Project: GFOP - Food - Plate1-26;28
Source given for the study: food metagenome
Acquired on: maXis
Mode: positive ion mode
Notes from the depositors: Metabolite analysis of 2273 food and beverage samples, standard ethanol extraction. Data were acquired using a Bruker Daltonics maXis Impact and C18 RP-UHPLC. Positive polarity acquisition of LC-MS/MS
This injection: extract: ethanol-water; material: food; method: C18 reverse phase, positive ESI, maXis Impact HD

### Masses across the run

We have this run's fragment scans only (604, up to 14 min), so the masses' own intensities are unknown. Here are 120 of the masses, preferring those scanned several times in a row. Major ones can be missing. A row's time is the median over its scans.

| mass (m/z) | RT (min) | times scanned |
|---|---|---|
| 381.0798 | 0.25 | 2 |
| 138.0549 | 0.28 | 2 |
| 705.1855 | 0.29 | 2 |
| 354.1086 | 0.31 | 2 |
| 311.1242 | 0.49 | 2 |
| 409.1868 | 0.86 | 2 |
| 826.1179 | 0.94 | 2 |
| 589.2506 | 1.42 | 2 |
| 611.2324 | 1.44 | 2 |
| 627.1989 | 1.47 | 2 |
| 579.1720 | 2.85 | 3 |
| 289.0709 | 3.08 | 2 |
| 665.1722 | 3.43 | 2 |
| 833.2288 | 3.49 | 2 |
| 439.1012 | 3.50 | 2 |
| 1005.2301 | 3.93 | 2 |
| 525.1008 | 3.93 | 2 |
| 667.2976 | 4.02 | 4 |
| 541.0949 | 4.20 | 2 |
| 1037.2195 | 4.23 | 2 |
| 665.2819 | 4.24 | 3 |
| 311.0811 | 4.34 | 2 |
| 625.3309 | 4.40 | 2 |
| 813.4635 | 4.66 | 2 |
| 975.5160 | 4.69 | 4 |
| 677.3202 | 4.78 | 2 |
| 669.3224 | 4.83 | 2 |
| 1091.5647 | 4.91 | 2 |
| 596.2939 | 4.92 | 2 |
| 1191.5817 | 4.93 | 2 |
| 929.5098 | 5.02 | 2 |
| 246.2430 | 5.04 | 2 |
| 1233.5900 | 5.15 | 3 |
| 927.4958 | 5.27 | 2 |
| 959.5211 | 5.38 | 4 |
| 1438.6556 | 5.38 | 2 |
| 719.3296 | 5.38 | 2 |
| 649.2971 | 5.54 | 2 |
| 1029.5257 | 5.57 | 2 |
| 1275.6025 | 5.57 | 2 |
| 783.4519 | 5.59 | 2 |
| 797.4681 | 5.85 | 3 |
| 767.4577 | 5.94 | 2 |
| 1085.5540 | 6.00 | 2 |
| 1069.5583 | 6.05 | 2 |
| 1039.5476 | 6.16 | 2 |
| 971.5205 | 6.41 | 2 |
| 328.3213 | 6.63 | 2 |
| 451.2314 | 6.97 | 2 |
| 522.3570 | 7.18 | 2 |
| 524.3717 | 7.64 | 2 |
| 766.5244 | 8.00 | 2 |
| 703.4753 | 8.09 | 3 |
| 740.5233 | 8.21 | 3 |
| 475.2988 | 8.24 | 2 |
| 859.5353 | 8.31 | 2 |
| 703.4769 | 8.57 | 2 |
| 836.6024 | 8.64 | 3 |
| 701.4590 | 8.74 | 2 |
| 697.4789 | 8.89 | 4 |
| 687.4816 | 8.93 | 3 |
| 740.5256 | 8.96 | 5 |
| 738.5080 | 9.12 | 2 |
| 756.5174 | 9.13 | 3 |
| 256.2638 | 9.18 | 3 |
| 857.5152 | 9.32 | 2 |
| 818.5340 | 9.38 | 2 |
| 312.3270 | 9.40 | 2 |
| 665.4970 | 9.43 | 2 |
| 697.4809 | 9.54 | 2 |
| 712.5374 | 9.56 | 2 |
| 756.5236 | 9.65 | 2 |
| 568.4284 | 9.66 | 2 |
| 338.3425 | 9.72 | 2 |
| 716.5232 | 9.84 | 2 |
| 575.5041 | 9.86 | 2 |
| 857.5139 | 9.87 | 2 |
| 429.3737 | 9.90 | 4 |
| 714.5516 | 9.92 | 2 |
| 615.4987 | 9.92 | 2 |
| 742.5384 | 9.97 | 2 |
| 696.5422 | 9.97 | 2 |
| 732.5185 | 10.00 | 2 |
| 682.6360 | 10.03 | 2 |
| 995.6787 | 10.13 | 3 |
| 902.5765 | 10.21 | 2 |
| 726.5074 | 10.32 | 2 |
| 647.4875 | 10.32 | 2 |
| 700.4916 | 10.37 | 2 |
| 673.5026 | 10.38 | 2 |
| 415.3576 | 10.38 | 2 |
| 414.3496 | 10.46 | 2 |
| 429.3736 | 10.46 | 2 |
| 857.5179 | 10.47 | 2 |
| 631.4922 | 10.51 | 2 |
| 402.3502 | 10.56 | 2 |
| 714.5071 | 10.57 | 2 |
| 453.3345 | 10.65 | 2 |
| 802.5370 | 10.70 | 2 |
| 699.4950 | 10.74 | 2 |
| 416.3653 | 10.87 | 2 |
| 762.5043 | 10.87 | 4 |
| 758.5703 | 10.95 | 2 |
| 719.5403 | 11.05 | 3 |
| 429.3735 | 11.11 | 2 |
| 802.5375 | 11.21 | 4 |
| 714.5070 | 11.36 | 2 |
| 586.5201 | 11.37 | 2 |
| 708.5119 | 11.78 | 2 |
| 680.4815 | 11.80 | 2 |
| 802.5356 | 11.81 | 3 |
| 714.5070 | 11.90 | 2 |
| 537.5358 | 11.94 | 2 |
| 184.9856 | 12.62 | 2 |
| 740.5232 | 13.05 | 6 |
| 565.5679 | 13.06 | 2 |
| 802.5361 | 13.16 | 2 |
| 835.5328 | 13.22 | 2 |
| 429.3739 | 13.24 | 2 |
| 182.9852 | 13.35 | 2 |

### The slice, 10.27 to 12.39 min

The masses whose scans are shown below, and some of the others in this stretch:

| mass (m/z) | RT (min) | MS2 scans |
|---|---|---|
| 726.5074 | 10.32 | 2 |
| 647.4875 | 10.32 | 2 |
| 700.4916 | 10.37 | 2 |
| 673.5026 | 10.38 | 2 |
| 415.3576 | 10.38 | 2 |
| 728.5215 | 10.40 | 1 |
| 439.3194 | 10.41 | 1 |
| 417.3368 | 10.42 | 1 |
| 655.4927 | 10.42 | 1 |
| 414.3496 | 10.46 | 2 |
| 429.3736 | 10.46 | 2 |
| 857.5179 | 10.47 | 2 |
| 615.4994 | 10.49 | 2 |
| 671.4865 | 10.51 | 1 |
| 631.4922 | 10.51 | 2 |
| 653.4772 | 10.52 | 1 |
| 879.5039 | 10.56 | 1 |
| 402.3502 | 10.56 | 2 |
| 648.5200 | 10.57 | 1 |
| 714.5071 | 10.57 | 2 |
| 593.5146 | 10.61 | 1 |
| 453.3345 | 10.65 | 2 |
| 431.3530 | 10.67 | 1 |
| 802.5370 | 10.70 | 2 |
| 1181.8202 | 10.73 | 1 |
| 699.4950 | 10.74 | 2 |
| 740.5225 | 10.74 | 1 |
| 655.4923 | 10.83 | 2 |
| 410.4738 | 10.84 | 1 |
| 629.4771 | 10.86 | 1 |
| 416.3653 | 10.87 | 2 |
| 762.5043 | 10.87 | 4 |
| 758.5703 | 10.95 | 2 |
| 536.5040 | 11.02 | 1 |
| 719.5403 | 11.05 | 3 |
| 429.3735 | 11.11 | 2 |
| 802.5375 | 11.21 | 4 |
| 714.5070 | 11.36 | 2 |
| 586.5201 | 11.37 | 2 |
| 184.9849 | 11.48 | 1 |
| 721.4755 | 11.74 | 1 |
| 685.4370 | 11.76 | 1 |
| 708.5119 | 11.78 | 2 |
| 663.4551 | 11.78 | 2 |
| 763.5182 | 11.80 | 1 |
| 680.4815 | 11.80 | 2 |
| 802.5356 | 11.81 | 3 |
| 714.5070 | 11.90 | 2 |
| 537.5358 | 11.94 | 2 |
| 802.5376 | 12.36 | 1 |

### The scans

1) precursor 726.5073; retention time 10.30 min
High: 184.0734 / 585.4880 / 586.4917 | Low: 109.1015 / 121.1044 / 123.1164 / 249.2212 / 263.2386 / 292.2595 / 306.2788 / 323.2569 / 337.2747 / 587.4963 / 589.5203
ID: Ion formula C40H73NO8P+; adduct and structure open. Estimated probability 0.99.
Assigned peaks: 109.1015 = C8H13+ | 123.1164 = C9H15+ | 184.0734 = C5H15NO4P+ | 249.2212 = C17H29O+ | 585.4880 = C38H65O4+

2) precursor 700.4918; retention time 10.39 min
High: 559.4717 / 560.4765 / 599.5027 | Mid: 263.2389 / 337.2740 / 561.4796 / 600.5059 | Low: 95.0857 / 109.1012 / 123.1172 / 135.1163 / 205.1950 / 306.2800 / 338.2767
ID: Level 3: PE 33:3 | C38H70NO8P | [M+H]+.
Assigned peaks: 95.0857 = C7H11+ | 109.1012 = C8H13+ | 123.1172 = C9H15+ | 135.1163 = C10H15+ | 205.1950 = C15H25+ | 306.2800 = C20H36NO+ | 337.2740 = C21H37O3+ | 559.4717 = C36H63O4+

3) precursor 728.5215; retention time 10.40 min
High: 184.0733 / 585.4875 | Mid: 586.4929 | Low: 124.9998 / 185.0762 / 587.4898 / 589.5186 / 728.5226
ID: Level 3: PC 32:3 | C40H74NO8P | [M+H]+. Sum composition; the individual chains are not resolved.
Assigned peaks: 184.0733 = C5H15NO4P+ | 585.4875 = C38H65O4+ | 589.5186 = C38H69O4+ | 728.5226 = precursor

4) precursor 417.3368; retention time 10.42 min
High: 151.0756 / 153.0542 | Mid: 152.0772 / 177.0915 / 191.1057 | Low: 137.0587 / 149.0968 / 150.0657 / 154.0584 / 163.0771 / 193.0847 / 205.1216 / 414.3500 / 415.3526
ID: Ion C27H45O3+, likely [M+H]+ of C27H44O3; structure open. A better scan would help confirm this. Estimated probability 0.88.
Assigned peaks: 149.0968 = C10H13O+ | 151.0756 = C9H11O2+ | 153.0542 = C8H9O3+ | 177.0915 = C11H13O2+ | 191.1057 = C12H15O2+ | 205.1216 = C13H17O2+
Possible structures for C27H44O3 [M+H]+ (probability): 0.32 Octadecyl cis-p-coumarate, CCCCCCCCCCCCCCCCCCOC(=O)C=Cc1ccc(O)cc1 | 0.05 3-(4-octadecoxyphenyl)prop-2-enoic acid, CCCCCCCCCCCCCCCCCCOc1ccc(C=CC(=O)O)cc1 | 0.63 something else

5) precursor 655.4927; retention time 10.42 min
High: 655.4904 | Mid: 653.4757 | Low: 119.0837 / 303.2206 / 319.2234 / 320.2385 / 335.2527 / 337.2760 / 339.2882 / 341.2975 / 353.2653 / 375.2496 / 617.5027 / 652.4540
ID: Tentative composition C39H68NaO6+.

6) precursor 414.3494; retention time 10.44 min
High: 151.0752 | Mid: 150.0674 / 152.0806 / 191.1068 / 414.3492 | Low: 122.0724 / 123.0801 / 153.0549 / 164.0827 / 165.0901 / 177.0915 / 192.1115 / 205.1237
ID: Ranked ion formulas (unconfirmed): C24H49NO2P+ 0.11.

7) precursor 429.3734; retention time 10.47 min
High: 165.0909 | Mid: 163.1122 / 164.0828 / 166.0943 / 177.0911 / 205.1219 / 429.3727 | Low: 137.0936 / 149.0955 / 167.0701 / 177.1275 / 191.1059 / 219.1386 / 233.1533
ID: Ion C29H49O2+, likely [M+H]+ of C29H48O2; structure open. Estimated probability 0.74. Class: Prenol lipids.
Assigned peaks: 149.0955 = C10H13O+ | 163.1122 = C11H15O+ | 164.0828 = C10H12O2+• | 165.0909 = C10H13O2+ | 177.0911 = C11H13O2+ | 191.1059 = C12H15O2+ | 205.1219 = C13H17O2+ | 219.1386 = C14H19O2+ | 233.1533 = C15H21O2+ | 429.3727 = precursor

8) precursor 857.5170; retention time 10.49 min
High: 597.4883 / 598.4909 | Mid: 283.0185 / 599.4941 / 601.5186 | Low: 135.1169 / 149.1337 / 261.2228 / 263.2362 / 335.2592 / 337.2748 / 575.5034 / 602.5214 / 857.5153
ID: Ion C45H78O13P+, likely [M+H]+ of C45H77O13P; structure open. Estimated probability 0.97. Class: Glycerophospholipids.
Assigned peaks: 263.2362 = C18H31O+ | 337.2748 = C21H37O3+ | 601.5186 = C39H69O4+ | 857.5153 = precursor

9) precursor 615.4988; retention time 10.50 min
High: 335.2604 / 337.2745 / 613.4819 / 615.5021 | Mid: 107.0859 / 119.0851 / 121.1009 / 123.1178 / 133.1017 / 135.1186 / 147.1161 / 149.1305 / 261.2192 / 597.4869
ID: Ion C39H67O5+, likely [M+H]+ of C39H66O5; structure open.

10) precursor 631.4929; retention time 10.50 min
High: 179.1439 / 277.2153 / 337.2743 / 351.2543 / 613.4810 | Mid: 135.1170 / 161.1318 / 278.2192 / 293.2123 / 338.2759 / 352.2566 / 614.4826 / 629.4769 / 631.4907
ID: Ion C39H67O6+, likely [M+H]+ of C39H66O6; structure open. Estimated probability 0.89.
Assigned peaks: 135.1170 = C10H15+ | 161.1318 = C12H17+ | 179.1439 = C12H19O+ | 277.2153 = C18H29O2+ | 293.2123 = C18H29O3+ | 337.2743 = C21H37O3+ | 351.2543 = C21H35O4+ | 613.4810 = C39H65O5+ (loss of H2O) | 631.4907 = precursor

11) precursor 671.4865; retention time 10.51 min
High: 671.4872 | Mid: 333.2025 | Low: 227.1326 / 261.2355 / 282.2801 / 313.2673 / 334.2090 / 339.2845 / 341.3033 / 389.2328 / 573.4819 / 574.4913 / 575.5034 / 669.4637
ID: Tentative composition C39H68NaO7+. Another ion of the same compound would help confirm this. Estimated probability 0.56.
Assigned peaks: 333.2025 = C18H30NaO4+ | 341.3033 = C21H41O3+ | 389.2328 = C23H33O5+ | 671.4872 = precursor

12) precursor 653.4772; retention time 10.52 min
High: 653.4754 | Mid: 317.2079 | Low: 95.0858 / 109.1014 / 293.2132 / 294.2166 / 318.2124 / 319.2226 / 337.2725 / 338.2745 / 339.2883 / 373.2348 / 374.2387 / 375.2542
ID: Tentative composition C41H65O6+. A better scan would help confirm this.

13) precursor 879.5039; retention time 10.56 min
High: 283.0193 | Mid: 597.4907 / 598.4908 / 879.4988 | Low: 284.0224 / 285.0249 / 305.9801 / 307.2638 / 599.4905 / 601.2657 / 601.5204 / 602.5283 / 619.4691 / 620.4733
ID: Lipid PI 36:5 (C45H77O13P, [M+Na]+); chains and positions are not fixed. Estimated probability 0.92.
Assigned peaks: 283.0193 = C6H13NaO9P+ | 597.4907 = C39H65O4+ | 598.4908 = C37H67NaO4+• | 601.5204 = C39H69O4+ | 879.4988 = precursor

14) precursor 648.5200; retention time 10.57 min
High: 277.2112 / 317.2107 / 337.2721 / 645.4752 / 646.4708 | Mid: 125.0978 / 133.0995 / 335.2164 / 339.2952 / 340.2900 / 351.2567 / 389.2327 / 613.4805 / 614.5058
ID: Appears at about the same time as scan 10, and together they fit one molecule, C39H66O6, as [M+H]+ there and [M+NH4]+ here. The ion is then C39H70NO6+.

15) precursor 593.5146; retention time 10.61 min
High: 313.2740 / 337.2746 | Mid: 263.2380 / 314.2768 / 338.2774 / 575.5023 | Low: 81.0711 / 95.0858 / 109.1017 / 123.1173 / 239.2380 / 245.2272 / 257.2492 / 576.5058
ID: Tentative composition C37H69O5+.
Assigned peaks: 95.0858 = C7H11+ | 109.1017 = C8H13+ | 123.1173 = C9H15+ | 239.2380 = C16H31O+ | 245.2272 = C18H29+ | 263.2380 = C18H31O+ | 313.2740 = C19H37O3+ | 337.2746 = C21H37O3+ | 575.5023 = C37H67O4+ (loss of H2O)

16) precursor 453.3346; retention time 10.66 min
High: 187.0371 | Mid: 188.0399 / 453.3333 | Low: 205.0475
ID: Tentative composition C28H46NaO3+. Estimated probability 0.58.
Assigned peaks: 187.0371 = C9H8NaO3+ | 453.3333 = precursor
Possible structures for C28H46O3 [M+Na]+ (probability): 0.11 Cc1c(O)cc2c(c1C=O)OC(C)(CCCC(C)CCCC(C)CCCC(C)C)CC2 | 0.10 Cc1cc(O)c(C=O)c2c1OC(C)(CCCC(C)CCCC(C)CCCC(C)C)CC2 | 0.06 CC(=O)c1c(O)ccc2c1OC(C)(CCCC(C)CCCC(C)CCCC(C)C)CC2 | 0.04 CC(=O)c1cc2c(cc1O)OC(C)(CCCC(C)CCCC(C)CCCC(C)C)CC2 | 0.69 something else

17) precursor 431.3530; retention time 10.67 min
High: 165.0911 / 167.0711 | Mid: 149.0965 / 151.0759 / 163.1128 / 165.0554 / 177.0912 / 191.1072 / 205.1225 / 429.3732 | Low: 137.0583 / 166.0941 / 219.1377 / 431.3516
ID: Tentative composition C28H47O3+. A better scan would help confirm this. Estimated probability 0.70.
Assigned peaks: 149.0965 = C10H13O+ | 151.0759 = C9H11O2+ | 165.0554 = C9H9O3+ | 165.0911 = C10H13O2+ | 167.0711 = C9H11O3+ | 177.0912 = C11H13O2+ | 191.1072 = C12H15O2+ | 205.1225 = C13H17O2+ | 219.1377 = C14H19O2+ | 431.3516 = precursor
Possible structures for C28H46O3 [M+H]+ (probability): 0.07 CC1=C(C)C2=C(CCC(C)(CCCC(C)CCCC(C)CCCC(C)C)O2)C(=O)C1=O | 0.04 CC(=CCC1=C(O)C(C)=C(C)C(=O)C1=O)CCCC(C)CCCC(C)CCCC(C)C | 0.03 Cc1c(O)cc2c(c1C)OC(C)(CCCC(C)CCCC(C)CCCC(C)C)CC2=O | 0.86 something else

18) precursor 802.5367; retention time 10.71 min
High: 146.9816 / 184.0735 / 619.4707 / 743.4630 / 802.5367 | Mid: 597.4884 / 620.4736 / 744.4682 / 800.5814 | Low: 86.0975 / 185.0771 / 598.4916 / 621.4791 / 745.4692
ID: Ion formula C44H78NNaO8P+; adduct and structure open. Estimated probability 0.94.
Assigned peaks: 146.9816 = C2H5NaO4P+ | 743.4630 = C41H69NaO8P+ (loss of C3H9N) | 802.5367 = precursor

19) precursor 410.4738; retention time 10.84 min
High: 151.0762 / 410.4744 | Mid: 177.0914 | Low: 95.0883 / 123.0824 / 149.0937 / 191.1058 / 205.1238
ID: Tentative composition C28H60N+. A better scan would help confirm this.

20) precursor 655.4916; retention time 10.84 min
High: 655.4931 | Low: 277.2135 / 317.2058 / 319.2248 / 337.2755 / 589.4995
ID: Tentative composition C39H68NaO6+.
Assigned peaks: 277.2135 = C16H30NaO2+ | 319.2248 = C18H32NaO3+ | 337.2755 = C21H37O3+ | 655.4931 = precursor

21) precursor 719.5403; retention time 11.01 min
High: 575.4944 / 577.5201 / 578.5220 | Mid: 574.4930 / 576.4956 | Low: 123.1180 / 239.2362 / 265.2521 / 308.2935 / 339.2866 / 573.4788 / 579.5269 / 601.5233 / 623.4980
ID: A weak lead: PE 34:1, C39H76NO8P, [M+H]+. What was isolated is the M+1 isotope of that ion. Estimated probability 0.59.

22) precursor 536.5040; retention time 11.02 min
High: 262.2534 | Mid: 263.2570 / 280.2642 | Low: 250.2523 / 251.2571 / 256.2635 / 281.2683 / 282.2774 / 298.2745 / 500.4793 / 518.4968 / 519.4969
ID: A weak lead: Cer 34:2;O2, C34H65NO3, [M+H]+. Estimated probability 0.54.
Assigned peaks: 250.2523 = C17H32N+ | 262.2534 = C18H32N+ | 280.2642 = C18H34NO+

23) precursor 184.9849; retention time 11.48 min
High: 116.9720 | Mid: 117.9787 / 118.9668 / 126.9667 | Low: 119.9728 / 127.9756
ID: Reads as inorganic or metal-containing ion. Estimated probability 0.80.

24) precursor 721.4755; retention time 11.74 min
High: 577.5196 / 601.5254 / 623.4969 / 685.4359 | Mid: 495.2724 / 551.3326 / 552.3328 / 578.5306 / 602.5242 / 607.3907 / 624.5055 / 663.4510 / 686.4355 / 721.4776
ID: Tentative composition C39H71NaO8P+. A better scan would help confirm this.

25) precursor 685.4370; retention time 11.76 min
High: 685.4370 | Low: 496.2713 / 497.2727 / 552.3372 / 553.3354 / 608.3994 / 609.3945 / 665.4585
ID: Tentative composition C42H63NaO4P+. Another ion of the same compound would help confirm this.

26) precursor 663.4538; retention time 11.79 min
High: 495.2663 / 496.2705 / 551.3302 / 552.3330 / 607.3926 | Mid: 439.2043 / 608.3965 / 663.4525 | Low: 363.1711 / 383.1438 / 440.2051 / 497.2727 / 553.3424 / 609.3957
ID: [M+H]+ of Tris(2,4-di-tert-butylphenyl)phosphate (C42H63O4P); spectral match. CC(C)(C)c1cc(C(C)(C)C)ccc1OP(=O)(Oc1ccc(C(C)(C)C)cc1C(C)(C)C)Oc1ccc(C(C)(C)C)cc1C(C)(C)C.
Assigned peaks: 439.2043 = C26H32O4P+ | 495.2663 = C30H40O4P+ | 551.3302 = C34H48O4P+ | 607.3926 = C38H56O4P+ (loss of C4H8) | 663.4525 = precursor

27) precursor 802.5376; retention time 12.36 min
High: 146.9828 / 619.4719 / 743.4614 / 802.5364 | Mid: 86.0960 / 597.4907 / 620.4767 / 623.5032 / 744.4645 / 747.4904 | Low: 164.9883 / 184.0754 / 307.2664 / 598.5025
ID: Ion formula C44H78NNaO8P+; adduct and structure open. Estimated probability 0.99. Class: Glycerophospholipids.
Assigned peaks: 86.0960 = C5H12N+ | 184.0754 = C12H10NO+ | 743.4614 = C41H69NaO8P+ (loss of C3H9N) | 747.4904 = C41H73NaO8P+ (loss of C3H5N) | 802.5364 = precursor

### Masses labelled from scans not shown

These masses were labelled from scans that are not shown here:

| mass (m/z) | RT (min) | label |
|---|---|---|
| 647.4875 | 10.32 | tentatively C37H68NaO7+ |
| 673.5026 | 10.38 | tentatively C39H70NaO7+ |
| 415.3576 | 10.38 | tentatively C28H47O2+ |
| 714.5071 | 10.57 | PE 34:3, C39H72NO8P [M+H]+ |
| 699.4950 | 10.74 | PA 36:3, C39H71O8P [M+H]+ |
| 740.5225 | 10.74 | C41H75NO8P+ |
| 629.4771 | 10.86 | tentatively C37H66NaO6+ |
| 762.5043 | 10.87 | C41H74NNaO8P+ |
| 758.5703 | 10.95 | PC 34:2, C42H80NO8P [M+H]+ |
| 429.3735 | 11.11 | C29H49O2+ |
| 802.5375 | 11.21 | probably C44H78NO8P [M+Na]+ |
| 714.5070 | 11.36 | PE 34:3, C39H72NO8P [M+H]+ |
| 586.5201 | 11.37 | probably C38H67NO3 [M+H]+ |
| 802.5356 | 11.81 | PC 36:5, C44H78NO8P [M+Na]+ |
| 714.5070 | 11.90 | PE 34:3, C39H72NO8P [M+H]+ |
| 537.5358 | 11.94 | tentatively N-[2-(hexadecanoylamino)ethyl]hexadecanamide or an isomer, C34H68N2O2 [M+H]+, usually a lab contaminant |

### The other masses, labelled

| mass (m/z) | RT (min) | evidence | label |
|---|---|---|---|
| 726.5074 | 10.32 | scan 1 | C40H73NO8P+ |
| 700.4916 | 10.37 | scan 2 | PE 33:3, C38H70NO8P [M+H]+ |
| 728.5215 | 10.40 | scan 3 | PC 32:3, C40H74NO8P [M+H]+ |
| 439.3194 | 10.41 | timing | probably [M+Na]+ of the molecule that gives 417.3368 (C27H44O3) |
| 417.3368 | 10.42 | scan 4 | probably C27H44O3 [M+H]+ |
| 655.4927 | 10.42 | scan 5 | tentatively C39H68NaO6+ |
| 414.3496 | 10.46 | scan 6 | unlabelled |
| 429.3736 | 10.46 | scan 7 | probably C29H48O2 [M+H]+ |
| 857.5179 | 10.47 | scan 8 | probably C45H77O13P [M+H]+ |
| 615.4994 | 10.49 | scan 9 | probably C39H66O5 [M+H]+ |
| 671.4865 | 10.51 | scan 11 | tentatively C39H68NaO7+ |
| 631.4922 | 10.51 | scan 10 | probably C39H66O6 [M+H]+ |
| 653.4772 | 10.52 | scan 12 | tentatively C41H65O6+ |
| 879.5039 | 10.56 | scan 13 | PI 36:5, C45H77O13P [M+Na]+ |
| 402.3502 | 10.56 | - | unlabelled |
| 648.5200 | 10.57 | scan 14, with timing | probably [M+NH4]+ of the molecule that gives 631.4922 (C39H66O6) |
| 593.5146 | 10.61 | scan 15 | tentatively C37H69O5+ |
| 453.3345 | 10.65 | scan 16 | tentatively C28H46NaO3+ |
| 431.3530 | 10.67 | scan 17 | tentatively C28H47O3+ |
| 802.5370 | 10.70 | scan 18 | C44H78NNaO8P+ |
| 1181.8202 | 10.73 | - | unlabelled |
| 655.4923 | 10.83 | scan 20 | tentatively C39H68NaO6+ |
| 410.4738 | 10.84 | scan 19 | tentatively C28H60N+ |
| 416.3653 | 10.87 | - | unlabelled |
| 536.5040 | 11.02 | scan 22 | tentatively Cer 34:2;O2, C34H65NO3 [M+H]+ |
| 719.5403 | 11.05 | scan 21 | perhaps an isotope peak of C39H77NO8P+ |
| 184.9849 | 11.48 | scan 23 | probably an inorganic or metal-containing ion |
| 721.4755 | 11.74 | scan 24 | tentatively C39H71NaO8P+ |
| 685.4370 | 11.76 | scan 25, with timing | probably [M+Na]+ of the molecule that gives 663.4551 (putatively Tris(2,4-di-tert-butylphenyl)phosphate), usually a lab contaminant |
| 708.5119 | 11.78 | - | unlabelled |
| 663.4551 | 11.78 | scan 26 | putatively Tris(2,4-di-tert-butylphenyl)phosphate, C42H63O4P [M+H]+, usually a lab contaminant |
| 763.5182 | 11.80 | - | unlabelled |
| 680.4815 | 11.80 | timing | probably [M+NH4]+ of the molecule that gives 663.4551 (putatively Tris(2,4-di-tert-butylphenyl)phosphate), usually a lab contaminant |
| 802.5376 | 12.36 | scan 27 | C44H78NNaO8P+ |

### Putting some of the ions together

- At 10.42 min, 2 masses probably come from one molecule, C27H44O3: 417.3368 [M+H]+ and 439.3194 [M+Na]+.
- At 10.51 min, 2 masses probably come from one molecule, C39H66O6: 631.4922 [M+H]+ and 648.5200 [M+NH4]+.
- At 11.78 min, 3 masses probably come from one molecule, putatively Tris(2,4-di-tert-butylphenyl)phosphate (C42H63O4P), usually a lab contaminant: 663.4551 [M+H]+, 685.4370 [M+Na]+ and 680.4815 [M+NH4]+.